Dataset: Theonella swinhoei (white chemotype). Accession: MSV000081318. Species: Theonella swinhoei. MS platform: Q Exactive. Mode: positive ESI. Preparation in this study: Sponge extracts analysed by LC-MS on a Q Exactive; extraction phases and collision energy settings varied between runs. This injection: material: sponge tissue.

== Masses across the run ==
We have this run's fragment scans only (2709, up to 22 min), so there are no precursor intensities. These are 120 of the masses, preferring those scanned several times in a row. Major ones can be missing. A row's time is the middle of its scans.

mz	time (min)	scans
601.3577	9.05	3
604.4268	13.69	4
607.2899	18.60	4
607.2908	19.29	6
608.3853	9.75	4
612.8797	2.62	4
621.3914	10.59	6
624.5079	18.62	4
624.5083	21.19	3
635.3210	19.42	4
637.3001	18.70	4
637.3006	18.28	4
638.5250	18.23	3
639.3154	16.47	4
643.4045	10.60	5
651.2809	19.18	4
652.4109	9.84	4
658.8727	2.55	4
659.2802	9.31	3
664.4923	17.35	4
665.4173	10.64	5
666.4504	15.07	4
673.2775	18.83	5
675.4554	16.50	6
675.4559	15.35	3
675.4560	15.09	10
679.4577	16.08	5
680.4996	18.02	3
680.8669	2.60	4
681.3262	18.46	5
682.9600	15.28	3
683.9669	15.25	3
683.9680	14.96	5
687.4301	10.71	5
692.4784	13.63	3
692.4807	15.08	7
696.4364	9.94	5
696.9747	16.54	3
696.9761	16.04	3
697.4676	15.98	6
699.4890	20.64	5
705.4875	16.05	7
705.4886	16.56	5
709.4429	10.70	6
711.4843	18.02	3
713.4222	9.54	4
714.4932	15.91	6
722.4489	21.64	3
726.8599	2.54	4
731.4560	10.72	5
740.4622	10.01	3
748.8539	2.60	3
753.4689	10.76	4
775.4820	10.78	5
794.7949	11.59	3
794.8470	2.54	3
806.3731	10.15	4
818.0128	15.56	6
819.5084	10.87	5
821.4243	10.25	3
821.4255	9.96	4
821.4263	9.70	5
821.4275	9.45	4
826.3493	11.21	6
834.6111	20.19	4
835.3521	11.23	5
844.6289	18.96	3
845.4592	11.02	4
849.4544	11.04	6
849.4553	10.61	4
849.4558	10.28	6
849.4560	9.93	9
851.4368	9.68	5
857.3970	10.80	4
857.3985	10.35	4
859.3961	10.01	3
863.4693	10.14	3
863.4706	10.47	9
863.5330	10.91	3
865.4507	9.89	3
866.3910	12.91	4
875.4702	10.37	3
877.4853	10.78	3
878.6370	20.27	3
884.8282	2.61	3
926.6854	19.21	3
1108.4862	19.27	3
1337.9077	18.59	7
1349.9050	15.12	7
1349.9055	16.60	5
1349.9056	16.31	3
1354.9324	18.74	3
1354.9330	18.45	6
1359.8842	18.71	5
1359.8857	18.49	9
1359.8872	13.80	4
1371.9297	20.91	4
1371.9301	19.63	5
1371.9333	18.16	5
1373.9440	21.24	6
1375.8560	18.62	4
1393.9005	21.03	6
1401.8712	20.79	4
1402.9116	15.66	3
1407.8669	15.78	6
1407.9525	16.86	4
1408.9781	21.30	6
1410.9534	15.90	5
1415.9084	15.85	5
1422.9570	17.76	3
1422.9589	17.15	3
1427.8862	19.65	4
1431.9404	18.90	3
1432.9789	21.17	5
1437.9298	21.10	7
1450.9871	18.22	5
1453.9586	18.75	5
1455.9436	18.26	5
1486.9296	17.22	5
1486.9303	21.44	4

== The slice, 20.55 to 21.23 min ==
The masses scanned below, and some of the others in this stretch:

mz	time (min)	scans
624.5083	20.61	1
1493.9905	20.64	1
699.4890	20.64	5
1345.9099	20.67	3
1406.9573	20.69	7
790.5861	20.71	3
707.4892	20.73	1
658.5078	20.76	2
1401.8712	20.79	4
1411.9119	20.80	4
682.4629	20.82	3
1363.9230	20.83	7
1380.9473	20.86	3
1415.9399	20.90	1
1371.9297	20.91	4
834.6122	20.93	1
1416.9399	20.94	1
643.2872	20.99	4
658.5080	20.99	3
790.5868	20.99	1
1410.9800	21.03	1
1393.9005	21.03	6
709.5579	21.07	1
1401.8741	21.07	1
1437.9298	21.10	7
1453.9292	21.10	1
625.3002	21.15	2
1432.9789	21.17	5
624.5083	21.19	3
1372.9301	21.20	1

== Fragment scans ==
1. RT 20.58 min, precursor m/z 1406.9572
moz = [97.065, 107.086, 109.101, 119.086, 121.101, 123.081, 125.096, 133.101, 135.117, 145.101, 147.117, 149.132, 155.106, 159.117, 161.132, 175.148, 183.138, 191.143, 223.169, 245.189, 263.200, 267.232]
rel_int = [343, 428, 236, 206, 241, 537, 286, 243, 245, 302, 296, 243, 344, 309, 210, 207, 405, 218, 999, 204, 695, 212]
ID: Best ion formula, uncertain: C78H136NO20+. (p = 0.51).
Peak assignments:
  97.065: C6H9O+
  107.086: C8H11+
  109.101: C8H13+
  119.086: C9H11+
  121.101: C9H13+
  123.081: C8H11O+
  125.096: C8H13O+
  133.101: C10H13+
  135.117: C10H15+
  145.101: C11H13+
  147.117: C11H15+
  149.132: C11H17+
  155.106: C9H15O2+
  159.117: C12H15+
  161.132: C12H17+
  175.148: C13H19+
  183.138: C11H19O2+
  191.143: C13H19O+
  267.232: C17H31O2+

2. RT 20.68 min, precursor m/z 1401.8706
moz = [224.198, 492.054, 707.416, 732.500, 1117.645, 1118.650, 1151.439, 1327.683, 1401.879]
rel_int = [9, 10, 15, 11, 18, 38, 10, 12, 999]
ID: Best ion formula, uncertain: C76H130KO20+. This ion alone may not settle the call.

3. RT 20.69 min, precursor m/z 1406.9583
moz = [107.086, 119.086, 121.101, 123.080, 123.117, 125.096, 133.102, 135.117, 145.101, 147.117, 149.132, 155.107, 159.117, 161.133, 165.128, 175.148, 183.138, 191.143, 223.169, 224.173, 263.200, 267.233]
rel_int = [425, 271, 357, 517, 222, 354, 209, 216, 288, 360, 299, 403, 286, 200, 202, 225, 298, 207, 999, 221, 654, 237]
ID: Best ion formula, uncertain: C78H136NO20+. (p = 0.51).
Peak assignments:
  107.086: C8H11+
  119.086: C9H11+
  121.101: C9H13+
  123.080: C8H11O+
  123.117: C9H15+
  125.096: C8H13O+
  133.102: C10H13+
  135.117: C10H15+
  145.101: C11H13+
  147.117: C11H15+
  155.107: C9H15O2+
  159.117: C12H15+
  161.133: C12H17+
  165.128: C11H17O+
  175.148: C13H19+
  183.138: C11H19O2+
  191.143: C13H19O+
  263.200: C17H27O2+
  267.233: C17H31O2+

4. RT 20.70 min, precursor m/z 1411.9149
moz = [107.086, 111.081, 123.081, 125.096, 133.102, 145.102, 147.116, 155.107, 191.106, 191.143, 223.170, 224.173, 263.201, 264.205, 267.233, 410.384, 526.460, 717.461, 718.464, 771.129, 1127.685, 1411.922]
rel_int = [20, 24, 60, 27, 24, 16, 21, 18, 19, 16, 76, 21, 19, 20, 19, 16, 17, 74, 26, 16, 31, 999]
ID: Tentatively COC1CC(C)OC(CCC(C)C(O)C(C)C(O)C(C)C2CC(O)C(C)C(OC)CC3CC=CC(CC(O)CC=C(C)C=CC(=O)OC(C(C)C(O)C(C)C(O)C(C)CCC4CC(OC)CC(C)O4)CC(O)C(C)C(OC)CC4CC=CC(CC(O)CC=C(C)C=CC(=O)O2)O4)O3)C1 or a related isomer (C78H132O20, [M+Na]+). This ion alone may not settle the call. (p = 0.50).
Peak assignments:
  107.086: C8H11+
  111.081: C7H11O+
  123.081: C8H11O+
  125.096: C8H13O+
  133.102: C10H13+
  145.102: C11H13+
  147.116: C11H15+
  155.107: C9H15O2+
  191.143: C13H19O+
  223.170: C14H23O2+
  263.201: C17H27O2+
  267.233: C17H31O2+
  1127.685: C61H100NaO17+
  1411.922: C78H132NaO20+ (precursor)

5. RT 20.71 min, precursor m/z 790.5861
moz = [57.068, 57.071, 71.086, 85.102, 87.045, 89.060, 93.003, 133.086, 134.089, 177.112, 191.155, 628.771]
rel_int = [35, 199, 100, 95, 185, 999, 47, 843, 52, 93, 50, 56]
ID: Best ion formula, uncertain: C39H84NO14+. (p = 0.58).
Structure candidates for C39H80O14 [M+NH4]+, most likely first:
  CCCCCCCCCCCCCOCCOCCOCCOCCOCCOCCOCCOCCOCCOCCOCCOCCOCCO (0.47)
  none of these (0.53)
Peak assignments:
  57.071: C4H9+
  71.086: C5H11+
  85.102: C6H13+
  87.045: C4H7O2+
  89.060: C4H9O2+
  133.086: C6H13O3+
  177.112: C8H17O4+

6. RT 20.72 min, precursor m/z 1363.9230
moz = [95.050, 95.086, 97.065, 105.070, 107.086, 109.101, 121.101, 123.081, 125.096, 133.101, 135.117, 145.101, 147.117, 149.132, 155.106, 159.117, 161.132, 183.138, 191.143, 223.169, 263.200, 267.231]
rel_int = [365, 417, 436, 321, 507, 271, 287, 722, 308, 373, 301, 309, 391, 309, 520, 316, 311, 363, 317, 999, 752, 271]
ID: Best ion formula, uncertain: C76H131O20+. (p = 0.75).
Peak assignments:
  95.050: C6H7O+
  95.086: C7H11+
  97.065: C6H9O+
  105.070: C8H9+
  107.086: C8H11+
  109.101: C8H13+
  121.101: C9H13+
  123.081: C8H11O+
  125.096: C8H13O+
  133.101: C10H13+
  135.117: C10H15+
  145.101: C11H13+
  147.117: C11H15+
  149.132: C11H17+
  155.106: C9H15O2+
  159.117: C12H15+
  161.132: C12H17+
  183.138: C11H19O2+

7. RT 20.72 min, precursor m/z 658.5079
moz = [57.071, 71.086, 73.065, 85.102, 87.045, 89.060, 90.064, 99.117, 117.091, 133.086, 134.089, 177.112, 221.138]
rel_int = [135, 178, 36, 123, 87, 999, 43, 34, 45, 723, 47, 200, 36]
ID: Tentatively C13-Alcohol-10-ethoxylate, CCCCCCCCCCCCCOCCOCCOCCOCCOCCOCCOCCOCCOCCOCCO or a related isomer (C33H68O11, [M+NH4]+). (p = 0.52). Likely class: Organooxygen compounds.
Structure candidates for C33H68O11 [M+NH4]+, most likely first:
  C13-Alcohol-10-ethoxylate, CCCCCCCCCCCCCOCCOCCOCCOCCOCCOCCOCCOCCOCCOCCO (0.38)
  CC(C)CCCCCCCCCCOCCOCCOCCOCCOCCOCCOCCOCCOCCOCCO (0.04)
  none of these (0.58)
Peak assignments:
  57.071: C4H9+
  71.086: C5H11+
  85.102: C6H13+
  87.045: C4H7O2+
  89.060: C4H9O2+
  117.091: C6H13O2+
  133.086: C6H13O3+
  177.112: C8H17O4+

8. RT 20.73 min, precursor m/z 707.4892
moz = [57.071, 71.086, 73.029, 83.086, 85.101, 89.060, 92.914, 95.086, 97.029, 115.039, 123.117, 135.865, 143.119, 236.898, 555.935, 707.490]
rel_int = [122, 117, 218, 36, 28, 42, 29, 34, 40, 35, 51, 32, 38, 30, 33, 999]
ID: Tentative formulas, best first: C44H67O7+, score 0.24. By mass alone: 143.119 C7H15N2O+, 123.117 C9H15+, 115.039 C5H7O3+, 97.029 C5H5O2+, 95.086 C7H11+, 89.060 C4H9O2+, 85.101 C6H13+, 83.086 C6H11+, 73.029 C3H5O2+, 71.086 C5H11+, 57.071 C4H9+. Often a marker: 89.060 (polyethylene glycol unit); isomers are possible.

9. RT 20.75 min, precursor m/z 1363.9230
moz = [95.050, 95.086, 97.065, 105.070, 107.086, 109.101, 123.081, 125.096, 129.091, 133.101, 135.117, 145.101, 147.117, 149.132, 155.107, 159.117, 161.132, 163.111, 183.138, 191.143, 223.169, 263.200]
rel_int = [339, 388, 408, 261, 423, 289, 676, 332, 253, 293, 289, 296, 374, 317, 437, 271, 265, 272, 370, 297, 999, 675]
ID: Best ion formula, uncertain: C76H131O20+. (p = 0.75).
Peak assignments:
  95.050: C6H7O+
  95.086: C7H11+
  97.065: C6H9O+
  105.070: C8H9+
  107.086: C8H11+
  109.101: C8H13+
  123.081: C8H11O+
  125.096: C8H13O+
  129.091: C7H13O2+
  133.101: C10H13+
  135.117: C10H15+
  145.101: C11H13+
  147.117: C11H15+
  149.132: C11H17+
  155.107: C9H15O2+
  159.117: C12H15+
  161.132: C12H17+
  163.111: C11H15O+
  191.143: C13H19O+

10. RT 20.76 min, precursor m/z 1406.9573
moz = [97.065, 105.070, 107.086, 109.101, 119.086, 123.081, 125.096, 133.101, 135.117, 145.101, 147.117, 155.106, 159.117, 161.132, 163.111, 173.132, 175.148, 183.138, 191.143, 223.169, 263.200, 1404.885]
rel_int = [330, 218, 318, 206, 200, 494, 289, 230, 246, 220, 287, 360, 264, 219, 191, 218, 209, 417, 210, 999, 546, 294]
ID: Best ion formula, uncertain: C78H136NO20+. (p = 0.51).
Peak assignments:
  97.065: C6H9O+
  105.070: C8H9+
  107.086: C8H11+
  109.101: C8H13+
  119.086: C9H11+
  123.081: C8H11O+
  125.096: C8H13O+
  133.101: C10H13+
  135.117: C10H15+
  145.101: C11H13+
  147.117: C11H15+
  155.106: C9H15O2+
  159.117: C12H15+
  161.132: C12H17+
  173.132: C13H17+
  183.138: C11H19O2+

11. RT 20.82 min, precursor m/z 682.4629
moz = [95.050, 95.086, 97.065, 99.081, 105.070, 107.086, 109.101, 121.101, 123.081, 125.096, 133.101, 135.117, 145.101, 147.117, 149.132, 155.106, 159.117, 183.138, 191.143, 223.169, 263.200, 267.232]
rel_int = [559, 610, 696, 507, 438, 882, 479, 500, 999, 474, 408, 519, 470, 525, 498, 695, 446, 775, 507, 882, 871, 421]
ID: By mass alone: 149.132 C11H17+, 135.117 C10H15+, 133.101 C10H13+, 121.101 C9H13+, 109.101 C8H13+, 107.086 C8H11+, 105.070 C8H9+, 99.081 C6H11O+, 97.065 C6H9O+, 95.086 C7H11+, 95.050 C6H7O+.

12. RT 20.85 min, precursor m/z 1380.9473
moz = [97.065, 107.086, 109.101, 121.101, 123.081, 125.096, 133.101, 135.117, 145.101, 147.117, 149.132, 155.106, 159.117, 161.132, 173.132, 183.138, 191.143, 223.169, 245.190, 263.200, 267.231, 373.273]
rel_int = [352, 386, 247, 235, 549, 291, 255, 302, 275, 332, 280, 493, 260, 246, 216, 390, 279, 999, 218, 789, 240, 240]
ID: Best ion formula, uncertain: C76H134NO20+. (p = 0.78).
Peak assignments:
  97.065: C6H9O+
  107.086: C8H11+
  109.101: C8H13+
  121.101: C9H13+
  123.081: C8H11O+
  125.096: C8H13O+
  133.101: C10H13+
  135.117: C10H15+
  145.101: C11H13+
  147.117: C11H15+
  149.132: C11H17+
  155.106: C9H15O2+
  159.117: C12H15+
  161.132: C12H17+
  173.132: C13H17+
  183.138: C11H19O2+

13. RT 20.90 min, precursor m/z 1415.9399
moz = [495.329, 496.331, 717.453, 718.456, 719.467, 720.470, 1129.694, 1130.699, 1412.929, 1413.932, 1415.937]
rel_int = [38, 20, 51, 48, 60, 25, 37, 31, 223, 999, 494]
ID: Likely formula C78H134O20 ([M+Na]+, ion C78H134NaO20+). What was isolated is the M+2 isotope of that ion. (p = 0.74)

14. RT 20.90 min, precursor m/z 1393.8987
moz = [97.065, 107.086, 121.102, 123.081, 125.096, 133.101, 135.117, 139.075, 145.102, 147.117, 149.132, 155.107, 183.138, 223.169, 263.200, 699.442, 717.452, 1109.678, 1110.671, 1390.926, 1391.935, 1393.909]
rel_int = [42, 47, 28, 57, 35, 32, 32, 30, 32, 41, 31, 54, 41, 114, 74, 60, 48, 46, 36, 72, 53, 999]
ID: By mass alone: 147.117 C11H15+, 145.102 C11H13+, 135.117 C10H15+, 133.101 C10H13+, 121.102 C9H13+, 107.086 C8H11+, 97.065 C6H9O+.

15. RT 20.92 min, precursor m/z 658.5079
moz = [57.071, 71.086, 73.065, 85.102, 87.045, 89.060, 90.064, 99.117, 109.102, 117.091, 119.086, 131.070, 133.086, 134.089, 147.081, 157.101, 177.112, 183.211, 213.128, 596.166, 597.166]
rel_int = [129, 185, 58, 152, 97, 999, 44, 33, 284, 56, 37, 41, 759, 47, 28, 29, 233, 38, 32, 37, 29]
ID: Tentatively C13-Alcohol-10-ethoxylate, CCCCCCCCCCCCCOCCOCCOCCOCCOCCOCCOCCOCCOCCOCCO or a related isomer (C33H68O11, [M+NH4]+). (p = 0.52). Likely class: Organooxygen compounds.
Structure candidates for C33H68O11 [M+NH4]+, most likely first:
  C13-Alcohol-10-ethoxylate, CCCCCCCCCCCCCOCCOCCOCCOCCOCCOCCOCCOCCOCCOCCO (0.38)
  CC(C)CCCCCCCCCCOCCOCCOCCOCCOCCOCCOCCOCCOCCOCCO (0.04)
  none of these (0.58)
Peak assignments:
  57.071: C4H9+
  71.086: C5H11+
  73.065: C4H9O+
  85.102: C6H13+
  87.045: C4H7O2+
  89.060: C4H9O2+
  109.102: C8H13+
  117.091: C6H13O2+
  131.070: C6H11O3+
  133.086: C6H13O3+
  177.112: C8H17O4+

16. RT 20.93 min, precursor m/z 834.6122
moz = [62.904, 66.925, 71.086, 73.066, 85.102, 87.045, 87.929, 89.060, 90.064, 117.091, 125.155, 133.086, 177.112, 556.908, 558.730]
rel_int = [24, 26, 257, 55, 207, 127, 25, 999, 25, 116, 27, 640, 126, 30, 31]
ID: Likely formula C41H84O15 ([M+NH4]+, ion C41H88NO15+). (p = 0.81). Likely class: Organooxygen compounds.
Structure candidates for C41H84O15 [M+NH4]+, most likely first:
  CCCCCCCCCCCCCOCCOCCOCCOCCOCCOCCOCCOCCOCCOCCOCCOCCOCCOCCO (0.28)
  CC(C)CCCCCCCCCCOCCOCCOCCOCCOCCOCCOCCOCCOCCOCCOCCOCCOCCOCCO (0.06)
  none of these (0.66)
Peak assignments:
  71.086: C5H11+
  73.066: C4H9O+
  85.102: C6H13+
  87.045: C4H7O2+
  89.060: C4H9O2+
  117.091: C6H13O2+
  133.086: C6H13O3+
  177.112: C8H17O4+

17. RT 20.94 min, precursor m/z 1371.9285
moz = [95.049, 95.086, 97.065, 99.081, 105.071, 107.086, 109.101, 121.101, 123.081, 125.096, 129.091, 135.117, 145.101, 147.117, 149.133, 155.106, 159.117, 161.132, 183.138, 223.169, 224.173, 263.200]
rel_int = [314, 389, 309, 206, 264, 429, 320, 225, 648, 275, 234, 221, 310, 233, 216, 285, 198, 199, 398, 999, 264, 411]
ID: By mass alone: 159.117 C12H15+, 149.133 C11H17+, 147.117 C11H15+, 145.101 C11H13+, 135.117 C10H15+, 121.101 C9H13+, 109.101 C8H13+, 107.086 C8H11+, 105.071 C8H9+, 99.081 C6H11O+, 97.065 C6H9O+, 95.086 C7H11+, 95.049 C6H7O+.

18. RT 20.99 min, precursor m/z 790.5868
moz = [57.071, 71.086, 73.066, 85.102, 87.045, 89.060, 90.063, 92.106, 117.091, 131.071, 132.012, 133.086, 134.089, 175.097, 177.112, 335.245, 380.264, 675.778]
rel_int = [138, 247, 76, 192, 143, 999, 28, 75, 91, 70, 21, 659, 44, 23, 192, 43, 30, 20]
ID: Likely formula C39H80O14 ([M+NH4]+, ion C39H84NO14+). (p = 0.88). Likely class: Organooxygen compounds.
Structure candidates for C39H80O14 [M+NH4]+, most likely first:
  CCCCCCCCCCCCCOCCOCCOCCOCCOCCOCCOCCOCCOCCOCCOCCOCCOCCO (0.26)
  CC(C)CCCCCCCCCCOCCOCCOCCOCCOCCOCCOCCOCCOCCOCCOCCOCCOCCO (0.05)
  none of these (0.69)
Peak assignments:
  57.071: C4H9+
  71.086: C5H11+
  73.066: C4H9O+
  85.102: C6H13+
  87.045: C4H7O2+
  89.060: C4H9O2+
  117.091: C6H13O2+
  131.071: C6H11O3+
  133.086: C6H13O3+
  177.112: C8H17O4+
  335.245: C17H35O6+

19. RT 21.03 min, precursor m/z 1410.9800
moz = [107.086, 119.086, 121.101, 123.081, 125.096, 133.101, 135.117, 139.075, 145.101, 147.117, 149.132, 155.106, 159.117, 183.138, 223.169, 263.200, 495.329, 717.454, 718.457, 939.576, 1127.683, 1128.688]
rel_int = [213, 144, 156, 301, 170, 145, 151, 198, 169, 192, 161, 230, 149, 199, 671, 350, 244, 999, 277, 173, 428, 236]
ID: By mass alone: 149.132 C11H17+, 145.101 C11H13+, 133.101 C10H13+, 121.101 C9H13+, 119.086 C9H11+, 107.086 C8H11+.

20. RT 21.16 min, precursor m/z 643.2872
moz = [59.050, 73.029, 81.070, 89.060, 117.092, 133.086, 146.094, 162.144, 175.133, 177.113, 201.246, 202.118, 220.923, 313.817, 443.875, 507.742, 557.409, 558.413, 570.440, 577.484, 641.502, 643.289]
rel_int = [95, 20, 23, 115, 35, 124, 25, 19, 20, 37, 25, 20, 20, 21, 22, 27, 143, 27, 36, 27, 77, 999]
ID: By mass alone: 117.092 C6H13O2+, 89.060 C4H9O2+, 81.070 C6H9+, 73.029 C3H5O2+, 59.050 C3H7O+. Often a marker: 89.060 (polyethylene glycol unit); isomers are possible.

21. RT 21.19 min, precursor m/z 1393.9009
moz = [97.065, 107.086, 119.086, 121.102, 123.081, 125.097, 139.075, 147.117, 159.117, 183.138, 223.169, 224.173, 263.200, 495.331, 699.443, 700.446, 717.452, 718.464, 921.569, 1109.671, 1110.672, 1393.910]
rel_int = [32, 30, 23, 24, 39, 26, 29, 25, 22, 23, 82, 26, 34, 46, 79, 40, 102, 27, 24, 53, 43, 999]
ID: By mass alone: 159.117 C12H15+, 147.117 C11H15+, 125.097 C8H13O+, 121.102 C9H13+, 119.086 C9H11+, 107.086 C8H11+, 97.065 C6H9O+.

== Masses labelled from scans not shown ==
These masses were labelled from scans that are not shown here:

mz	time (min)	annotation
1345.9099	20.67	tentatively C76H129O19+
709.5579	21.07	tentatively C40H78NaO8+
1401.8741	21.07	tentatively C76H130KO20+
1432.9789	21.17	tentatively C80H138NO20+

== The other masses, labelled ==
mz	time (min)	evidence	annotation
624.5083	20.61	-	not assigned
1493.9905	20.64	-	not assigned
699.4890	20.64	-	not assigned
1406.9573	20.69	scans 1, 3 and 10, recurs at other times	tentatively C78H136NO20+ (perhaps background, or a peak's tail)
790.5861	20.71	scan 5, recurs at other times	tentatively C39H84NO14+ (perhaps background, or a peak's tail)
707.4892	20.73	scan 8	not assigned
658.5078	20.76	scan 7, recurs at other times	tentatively C13-Alcohol-10-ethoxylate or an isomer, C33H68O11 [M+NH4]+, usually a lab contaminant (perhaps background, or a peak's tail)
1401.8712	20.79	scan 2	tentatively C76H130KO20+
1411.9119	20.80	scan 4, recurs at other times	tentatively COC1CC(C)OC(CCC(C)C(O)C(C)C(O)C(C)C2CC(O)C(C)C(OC)CC3CC=CC(CC(O)CC=C(C)C=CC(=O)OC(C(C)C(O)C(C)C(O)C(C)CCC4CC(OC)CC(C)O4)CC(O)C(C)C(OC)CC4CC=CC(CC(O)CC=C(C)C=CC(=O)O2)O4)O3)C1 or an isomer, C78H132O20 [M+Na]+ (perhaps background, or a peak's tail)
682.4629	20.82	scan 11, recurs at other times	not assigned (perhaps background, or a peak's tail)
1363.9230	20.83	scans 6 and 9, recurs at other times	tentatively C76H131O20+ (perhaps background, or a peak's tail)
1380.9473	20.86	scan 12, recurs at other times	tentatively C76H134NO20+ (perhaps background, or a peak's tail)
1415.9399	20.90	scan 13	perhaps an isotope peak of C78H134NaO20+
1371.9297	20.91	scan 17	not assigned
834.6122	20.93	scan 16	probably C41H84O15 [M+NH4]+
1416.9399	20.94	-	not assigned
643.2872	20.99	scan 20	not assigned
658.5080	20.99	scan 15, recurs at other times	tentatively C13-Alcohol-10-ethoxylate or an isomer, C33H68O11 [M+NH4]+, usually a lab contaminant (perhaps background, or a peak's tail)
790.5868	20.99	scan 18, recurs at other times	probably C39H80O14 [M+NH4]+ (perhaps background, or a peak's tail)
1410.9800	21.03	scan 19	not assigned
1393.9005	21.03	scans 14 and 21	not assigned
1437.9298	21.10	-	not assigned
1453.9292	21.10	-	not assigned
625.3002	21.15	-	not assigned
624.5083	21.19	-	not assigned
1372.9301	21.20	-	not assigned